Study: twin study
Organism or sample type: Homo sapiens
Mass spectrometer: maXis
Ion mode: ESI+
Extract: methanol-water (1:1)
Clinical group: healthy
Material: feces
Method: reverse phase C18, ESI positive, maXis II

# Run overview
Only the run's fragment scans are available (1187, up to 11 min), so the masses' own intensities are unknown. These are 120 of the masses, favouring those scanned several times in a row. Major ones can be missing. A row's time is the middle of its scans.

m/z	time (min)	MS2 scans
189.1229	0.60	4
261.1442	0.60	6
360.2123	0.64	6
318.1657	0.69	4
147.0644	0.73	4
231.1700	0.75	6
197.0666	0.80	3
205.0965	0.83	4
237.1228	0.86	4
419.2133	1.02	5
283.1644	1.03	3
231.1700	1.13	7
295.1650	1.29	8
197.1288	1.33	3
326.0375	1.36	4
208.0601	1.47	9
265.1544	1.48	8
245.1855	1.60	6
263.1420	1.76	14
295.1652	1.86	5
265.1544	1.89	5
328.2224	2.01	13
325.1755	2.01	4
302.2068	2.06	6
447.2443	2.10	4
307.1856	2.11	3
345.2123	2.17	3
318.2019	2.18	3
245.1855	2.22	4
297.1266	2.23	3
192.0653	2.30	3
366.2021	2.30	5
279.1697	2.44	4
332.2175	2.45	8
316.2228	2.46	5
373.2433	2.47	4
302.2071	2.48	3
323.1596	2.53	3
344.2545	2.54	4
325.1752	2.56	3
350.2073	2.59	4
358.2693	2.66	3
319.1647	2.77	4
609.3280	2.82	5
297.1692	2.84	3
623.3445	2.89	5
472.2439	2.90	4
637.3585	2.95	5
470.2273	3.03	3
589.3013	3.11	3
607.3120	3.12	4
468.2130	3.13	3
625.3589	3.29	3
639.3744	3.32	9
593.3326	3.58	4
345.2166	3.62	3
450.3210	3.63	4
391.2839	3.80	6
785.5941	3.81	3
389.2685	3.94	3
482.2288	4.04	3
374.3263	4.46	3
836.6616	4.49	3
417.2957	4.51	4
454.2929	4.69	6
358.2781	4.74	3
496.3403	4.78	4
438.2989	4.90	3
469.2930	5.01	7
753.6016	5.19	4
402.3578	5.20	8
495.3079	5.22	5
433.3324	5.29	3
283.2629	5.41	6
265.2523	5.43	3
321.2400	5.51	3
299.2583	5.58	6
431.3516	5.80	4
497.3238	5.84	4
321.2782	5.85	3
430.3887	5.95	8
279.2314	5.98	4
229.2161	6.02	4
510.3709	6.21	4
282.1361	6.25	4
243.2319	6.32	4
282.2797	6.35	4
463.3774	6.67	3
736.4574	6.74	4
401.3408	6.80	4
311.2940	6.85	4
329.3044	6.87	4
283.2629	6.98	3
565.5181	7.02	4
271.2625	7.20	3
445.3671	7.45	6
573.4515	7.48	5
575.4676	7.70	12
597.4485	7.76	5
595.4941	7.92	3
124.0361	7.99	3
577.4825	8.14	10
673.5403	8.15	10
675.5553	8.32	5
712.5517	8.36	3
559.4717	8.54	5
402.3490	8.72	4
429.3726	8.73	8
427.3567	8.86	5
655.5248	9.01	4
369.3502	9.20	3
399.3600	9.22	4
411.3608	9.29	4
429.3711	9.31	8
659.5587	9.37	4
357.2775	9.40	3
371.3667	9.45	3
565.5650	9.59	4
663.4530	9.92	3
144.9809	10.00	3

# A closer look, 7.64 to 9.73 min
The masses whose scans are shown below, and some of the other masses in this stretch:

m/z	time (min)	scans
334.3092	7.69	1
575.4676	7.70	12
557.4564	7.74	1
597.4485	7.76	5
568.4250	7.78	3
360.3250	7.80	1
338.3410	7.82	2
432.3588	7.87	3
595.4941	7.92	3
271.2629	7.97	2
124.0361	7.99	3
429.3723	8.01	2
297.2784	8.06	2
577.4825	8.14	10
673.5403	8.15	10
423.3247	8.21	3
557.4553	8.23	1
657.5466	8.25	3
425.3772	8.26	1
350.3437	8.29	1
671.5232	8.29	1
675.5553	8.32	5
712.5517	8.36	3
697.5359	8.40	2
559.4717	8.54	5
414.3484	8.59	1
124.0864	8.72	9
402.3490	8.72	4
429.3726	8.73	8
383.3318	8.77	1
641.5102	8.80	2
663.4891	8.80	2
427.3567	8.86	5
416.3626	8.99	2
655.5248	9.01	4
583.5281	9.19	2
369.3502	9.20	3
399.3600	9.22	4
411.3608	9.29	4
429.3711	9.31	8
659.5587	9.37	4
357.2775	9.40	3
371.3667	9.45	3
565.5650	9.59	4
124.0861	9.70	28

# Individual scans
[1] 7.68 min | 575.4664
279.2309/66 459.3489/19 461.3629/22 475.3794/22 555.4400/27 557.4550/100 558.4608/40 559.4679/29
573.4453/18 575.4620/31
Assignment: Peaks explained: 557.4550 C36H61O4+, 475.3794 C30H51O4+, 279.2309 C18H31O2+. Tentative composition C36H63O5+.

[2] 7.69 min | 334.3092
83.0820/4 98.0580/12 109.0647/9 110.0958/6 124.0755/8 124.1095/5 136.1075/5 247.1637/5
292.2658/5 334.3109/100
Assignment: Tentative composition C22H40NO+. This scan alone may not settle the call.

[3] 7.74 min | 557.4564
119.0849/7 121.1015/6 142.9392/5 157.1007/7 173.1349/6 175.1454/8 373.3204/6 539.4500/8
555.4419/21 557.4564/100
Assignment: Fragment formulas: 157.1007 C12H13+, 119.0849 C9H11+. Ion formula C36H61O4+; adduct and structure open.

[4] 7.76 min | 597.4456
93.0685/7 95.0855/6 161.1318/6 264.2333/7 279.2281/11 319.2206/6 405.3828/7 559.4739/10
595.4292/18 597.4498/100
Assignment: Tentative composition C36H62NaO5+. This ion alone may not settle the call.

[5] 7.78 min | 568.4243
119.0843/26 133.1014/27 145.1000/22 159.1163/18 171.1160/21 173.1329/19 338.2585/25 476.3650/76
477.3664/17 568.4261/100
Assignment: Small ions: 173.1329 C13H17+, 171.1160 C13H15+, 159.1163 C12H15+, 145.1000 C11H13+, 133.1014 C10H13+.

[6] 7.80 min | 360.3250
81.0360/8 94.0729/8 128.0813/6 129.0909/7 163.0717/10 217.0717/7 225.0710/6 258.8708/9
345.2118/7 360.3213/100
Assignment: Tentative composition C22H43NNaO+. This ion alone may not settle the call.

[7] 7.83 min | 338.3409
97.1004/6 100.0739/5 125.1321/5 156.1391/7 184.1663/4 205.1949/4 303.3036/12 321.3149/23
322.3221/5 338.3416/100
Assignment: Losses from the precursor: NH3 to 321.3149, H2O + NH3 to 303.3036. Peaks explained: 321.3149 C22H41O+, 303.3036 C22H39+. A weak lead: FA 22:1 amide, C22H43NO, [M+H]+.

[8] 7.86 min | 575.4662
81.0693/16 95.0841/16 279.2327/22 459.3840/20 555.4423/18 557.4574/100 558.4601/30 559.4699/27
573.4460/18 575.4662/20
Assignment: Fragments: 557.4574 C36H61O4+, 459.3840 C30H51O3+, 279.2327 C18H31O2+, 81.0693 C6H9+. Tentative composition C36H63O5+.

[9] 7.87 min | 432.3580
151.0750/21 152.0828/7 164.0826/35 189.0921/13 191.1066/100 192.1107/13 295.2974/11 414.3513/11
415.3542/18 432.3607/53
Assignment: Formula candidates: C26H46N3O2+ 0.77. Top candidate: [M+H]+ of C26H45N3O2. If C26H46N3O2+: fragment formulas: 191.1066 C12H15O2+, 151.0750 C9H11O2+.

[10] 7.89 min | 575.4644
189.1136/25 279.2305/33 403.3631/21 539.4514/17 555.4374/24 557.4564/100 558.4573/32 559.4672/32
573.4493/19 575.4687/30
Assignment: Tentative composition C36H63O5+. This scan alone may not settle the call.

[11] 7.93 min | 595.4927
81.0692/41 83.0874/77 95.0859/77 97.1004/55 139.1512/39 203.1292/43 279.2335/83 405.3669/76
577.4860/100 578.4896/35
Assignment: Tentative composition C36H67O6+. This scan alone may not settle the call. Much of the strong signal is not assigned to this ion.

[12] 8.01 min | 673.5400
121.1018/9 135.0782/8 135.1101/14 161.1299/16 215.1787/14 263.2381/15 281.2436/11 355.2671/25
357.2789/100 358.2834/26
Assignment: Fragment formulas: 357.2789 C24H37O2+, 215.1787 C16H23+. Ion formula C42H73O6+; adduct and structure open. Class: Steroids and steroid derivatives.

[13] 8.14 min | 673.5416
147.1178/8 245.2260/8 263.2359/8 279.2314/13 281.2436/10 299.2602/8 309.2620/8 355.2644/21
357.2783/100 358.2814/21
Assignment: Assigned product ions: 357.2783 C24H37O2+, 279.2314 C18H31O2+, 263.2359 C18H31O+, 245.2260 C18H29+. Ion C42H73O6+, likely [M+H]+ of C42H72O6; structure open.

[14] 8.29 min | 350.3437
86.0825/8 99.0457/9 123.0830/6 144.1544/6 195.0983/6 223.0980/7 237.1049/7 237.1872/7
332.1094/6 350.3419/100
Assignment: Tentative composition C23H44NO+. This scan alone may not settle the call.

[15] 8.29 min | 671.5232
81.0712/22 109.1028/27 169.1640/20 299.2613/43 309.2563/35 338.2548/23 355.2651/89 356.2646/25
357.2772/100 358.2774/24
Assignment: Ion formula C42H71O6+; adduct and structure open. This scan alone may not settle the call. Much of the strong signal is not assigned to this ion.

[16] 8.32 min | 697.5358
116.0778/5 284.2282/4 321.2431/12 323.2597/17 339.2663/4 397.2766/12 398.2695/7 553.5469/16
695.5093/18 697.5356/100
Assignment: Tentative composition C42H74NaO6+. This ion alone may not settle the call.

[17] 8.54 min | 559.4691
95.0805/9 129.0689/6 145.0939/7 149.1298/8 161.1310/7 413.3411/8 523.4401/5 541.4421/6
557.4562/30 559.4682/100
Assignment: Tentative composition C36H63O4+. This scan alone may not settle the call.

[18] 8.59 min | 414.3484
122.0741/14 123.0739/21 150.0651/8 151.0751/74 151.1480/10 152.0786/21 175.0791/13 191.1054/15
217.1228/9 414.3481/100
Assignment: Small ions: 151.1480 C11H19+.

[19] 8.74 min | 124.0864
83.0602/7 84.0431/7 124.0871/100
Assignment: Ion formula C6H10N3+; adduct and structure open. This scan alone may not settle the call.

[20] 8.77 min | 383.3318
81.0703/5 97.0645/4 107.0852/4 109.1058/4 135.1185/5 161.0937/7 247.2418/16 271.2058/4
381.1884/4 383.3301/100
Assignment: Tentative composition C27H43O+. This scan alone may not settle the call.

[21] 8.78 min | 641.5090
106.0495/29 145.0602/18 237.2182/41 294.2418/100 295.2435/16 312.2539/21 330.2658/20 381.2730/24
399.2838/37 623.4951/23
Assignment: Losses from the precursor: H2O to 623.4951. Fragment formulas: 399.2838 C21H39N2O5+, 381.2730 C21H37N2O4+, 294.2418 C18H32NO2+, 106.0495 C3H8NO3+. Ion C36H69N2O7+, likely [M+H]+ of C36H68N2O7; structure open.
Structure candidates for C36H68N2O7 [M+H]+, most likely first:
  Topostin D (D640), CCCCCCCCCCCCCC(CC(=O)NCC(=O)NC(CO)C(=O)O)OC(=O)CCCCCCCCCCCC(C)C (14%)
  CC(C)CCCCCCCCCCCC(=O)OC(CCCCCCCCCCC(C)C)CC(=O)NCC(=O)NC(CO)C(=O)O (14%)
  NAGlySer 15:0/16:0, CCCCCCCCCCCCCCC(=O)OC(CCCCCCCC)CCCCCCC(=O)NCC(=O)NC(CO)C(=O)O (4%)
  something else (68%)

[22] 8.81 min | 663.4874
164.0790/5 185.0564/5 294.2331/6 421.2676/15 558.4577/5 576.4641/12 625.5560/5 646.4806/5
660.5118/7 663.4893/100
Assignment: Comes out with scan 21, and the two masses fit one molecule, C36H68N2O7, as [M+H]+ there and [M+Na]+ here. The ion is then C36H68N2NaO7+.
Structure candidates for C36H68N2O7 [M+Na]+, most likely first:
  CC(C)CCCCCCCCCCCC(=O)OC(CCCCCCCCCCC(C)C)CC(=O)NCC(=O)NC(CO)C(=O)O (24%)
  Topostin D (D640), CCCCCCCCCCCCCC(CC(=O)NCC(=O)NC(CO)C(=O)O)OC(=O)CCCCCCCCCCCC(C)C (8%)
  NAGlySer 15:0/16:0, CCCCCCCCCCCCCCC(=O)OC(CCCCCCCC)CCCCCCC(=O)NCC(=O)NC(CO)C(=O)O (3%)
  something else (65%)

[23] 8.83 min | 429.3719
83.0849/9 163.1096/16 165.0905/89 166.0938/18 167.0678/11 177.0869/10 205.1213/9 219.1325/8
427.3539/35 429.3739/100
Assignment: Fragments: 205.1213 C13H17O2+, 165.0905 C10H13O2+, 83.0849 C6H11+. Tentative composition C29H49O2+.

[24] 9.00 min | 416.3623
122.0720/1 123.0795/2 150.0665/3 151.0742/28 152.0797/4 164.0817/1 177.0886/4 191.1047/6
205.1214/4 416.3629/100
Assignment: Formula candidates: C26H46N3O+ 0.35.

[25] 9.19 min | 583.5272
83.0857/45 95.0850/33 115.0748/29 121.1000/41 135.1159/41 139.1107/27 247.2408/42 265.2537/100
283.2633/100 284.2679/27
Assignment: Assigned ions: 283.2633 C18H35O2+, 247.2408 C18H31+, 83.0857 C6H11+. Tentative composition C36H71O5+.

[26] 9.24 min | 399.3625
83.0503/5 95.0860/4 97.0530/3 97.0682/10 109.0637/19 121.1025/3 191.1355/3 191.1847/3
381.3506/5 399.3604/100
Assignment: Losses from the precursor: H2O to 381.3506. Fragment formulas: 381.3506 C28H45+, 109.0637 C7H9O+. Ion C28H47O+, likely [M+H]+ of C28H46O; structure open.

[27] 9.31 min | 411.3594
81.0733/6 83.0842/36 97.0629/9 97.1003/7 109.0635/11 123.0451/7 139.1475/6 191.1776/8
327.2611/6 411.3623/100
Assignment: Small ions: 139.1475 C10H19+, 97.1003 C7H13+.

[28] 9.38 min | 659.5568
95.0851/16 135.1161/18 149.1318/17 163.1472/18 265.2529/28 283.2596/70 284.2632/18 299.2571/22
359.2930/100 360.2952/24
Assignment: Peaks explained: 359.2930 C24H39O2+, 265.2529 C18H33O+. Ion C42H75O5+, likely [M+H]+ of C42H74O5; structure open.

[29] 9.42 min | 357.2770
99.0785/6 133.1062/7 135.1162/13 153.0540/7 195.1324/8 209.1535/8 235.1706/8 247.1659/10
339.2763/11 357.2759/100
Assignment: Tentative composition C24H37O2+. This scan alone may not settle the call.

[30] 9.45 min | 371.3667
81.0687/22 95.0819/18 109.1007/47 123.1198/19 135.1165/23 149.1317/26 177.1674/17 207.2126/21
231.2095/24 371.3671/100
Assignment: Assigned product ions: 149.1317 C11H17+, 109.1007 C8H13+. Ion formula C27H47+; adduct and structure open.

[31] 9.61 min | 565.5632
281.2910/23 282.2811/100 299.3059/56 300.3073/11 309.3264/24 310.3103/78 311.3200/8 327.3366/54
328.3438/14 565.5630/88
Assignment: Fragment formulas: 327.3366 C20H43N2O+, 310.3103 C20H40NO+, 309.3264 C20H41N2+, 299.3059 C18H39N2O+. Ion formula C36H73N2O2+; adduct and structure open.

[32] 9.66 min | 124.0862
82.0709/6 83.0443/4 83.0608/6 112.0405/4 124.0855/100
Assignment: Ion formula C6H10N3+; adduct and structure open. This scan alone may not settle the call.

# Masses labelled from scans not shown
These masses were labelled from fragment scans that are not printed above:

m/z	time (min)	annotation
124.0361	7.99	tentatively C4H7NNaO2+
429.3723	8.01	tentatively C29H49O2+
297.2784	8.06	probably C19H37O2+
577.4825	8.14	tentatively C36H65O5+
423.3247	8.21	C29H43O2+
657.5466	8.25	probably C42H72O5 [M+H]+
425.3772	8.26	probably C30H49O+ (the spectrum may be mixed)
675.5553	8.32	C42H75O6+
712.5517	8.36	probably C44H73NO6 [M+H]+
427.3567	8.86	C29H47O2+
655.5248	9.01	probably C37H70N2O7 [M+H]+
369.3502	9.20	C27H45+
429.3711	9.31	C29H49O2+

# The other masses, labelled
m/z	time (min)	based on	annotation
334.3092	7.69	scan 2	tentatively C22H40NO+
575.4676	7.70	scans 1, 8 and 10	tentatively C36H63O5+
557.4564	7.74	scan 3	probably C36H61O4+
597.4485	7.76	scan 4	tentatively C36H62NaO5+
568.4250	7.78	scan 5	unlabelled
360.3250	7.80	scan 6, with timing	probably [M+Na]+ of the molecule that gives 338.3410 (tentatively FA 22:1 amide), usually a lab contaminant
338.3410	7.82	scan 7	tentatively FA 22:1 amide, C22H43NO [M+H]+, usually a lab contaminant
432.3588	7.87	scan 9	unlabelled
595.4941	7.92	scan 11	tentatively C36H67O6+ (the spectrum may be mixed)
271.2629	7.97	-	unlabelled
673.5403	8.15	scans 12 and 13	probably C42H72O6 [M+H]+
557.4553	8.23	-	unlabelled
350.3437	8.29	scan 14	tentatively C23H44NO+
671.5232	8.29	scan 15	probably C42H71O6+ (the spectrum may be mixed)
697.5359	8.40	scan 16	tentatively C42H74NaO6+
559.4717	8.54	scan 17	tentatively C36H63O4+
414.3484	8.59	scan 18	unlabelled
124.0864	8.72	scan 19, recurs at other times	probably C6H10N3+ (perhaps background, or a peak's tail)
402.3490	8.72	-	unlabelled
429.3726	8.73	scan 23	tentatively C29H49O2+
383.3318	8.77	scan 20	tentatively C27H43O+
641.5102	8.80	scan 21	probably C36H68N2O7 [M+H]+
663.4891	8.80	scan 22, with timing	probably [M+Na]+ of the molecule that gives 641.5102 (C36H68N2O7)
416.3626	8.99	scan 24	unlabelled
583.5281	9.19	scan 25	tentatively C36H71O5+
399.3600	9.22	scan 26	probably C28H46O [M+H]+
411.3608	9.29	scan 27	unlabelled
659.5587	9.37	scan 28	probably C42H74O5 [M+H]+
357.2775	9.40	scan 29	tentatively C24H37O2+
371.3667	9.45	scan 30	probably C27H47+
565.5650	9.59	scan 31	C36H73N2O2+
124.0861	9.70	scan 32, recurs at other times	probably C6H10N3+ (perhaps background, or a peak's tail)

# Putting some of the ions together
- At 7.82 min, 2 masses probably come from one molecule, tentatively FA 22:1 amide (C22H43NO), usually a lab contaminant: 338.3410 [M+H]+ and 360.3250 [M+Na]+.
- At 8.80 min, 2 masses probably come from one molecule, C36H68N2O7: 641.5102 [M+H]+ and 663.4891 [M+Na]+.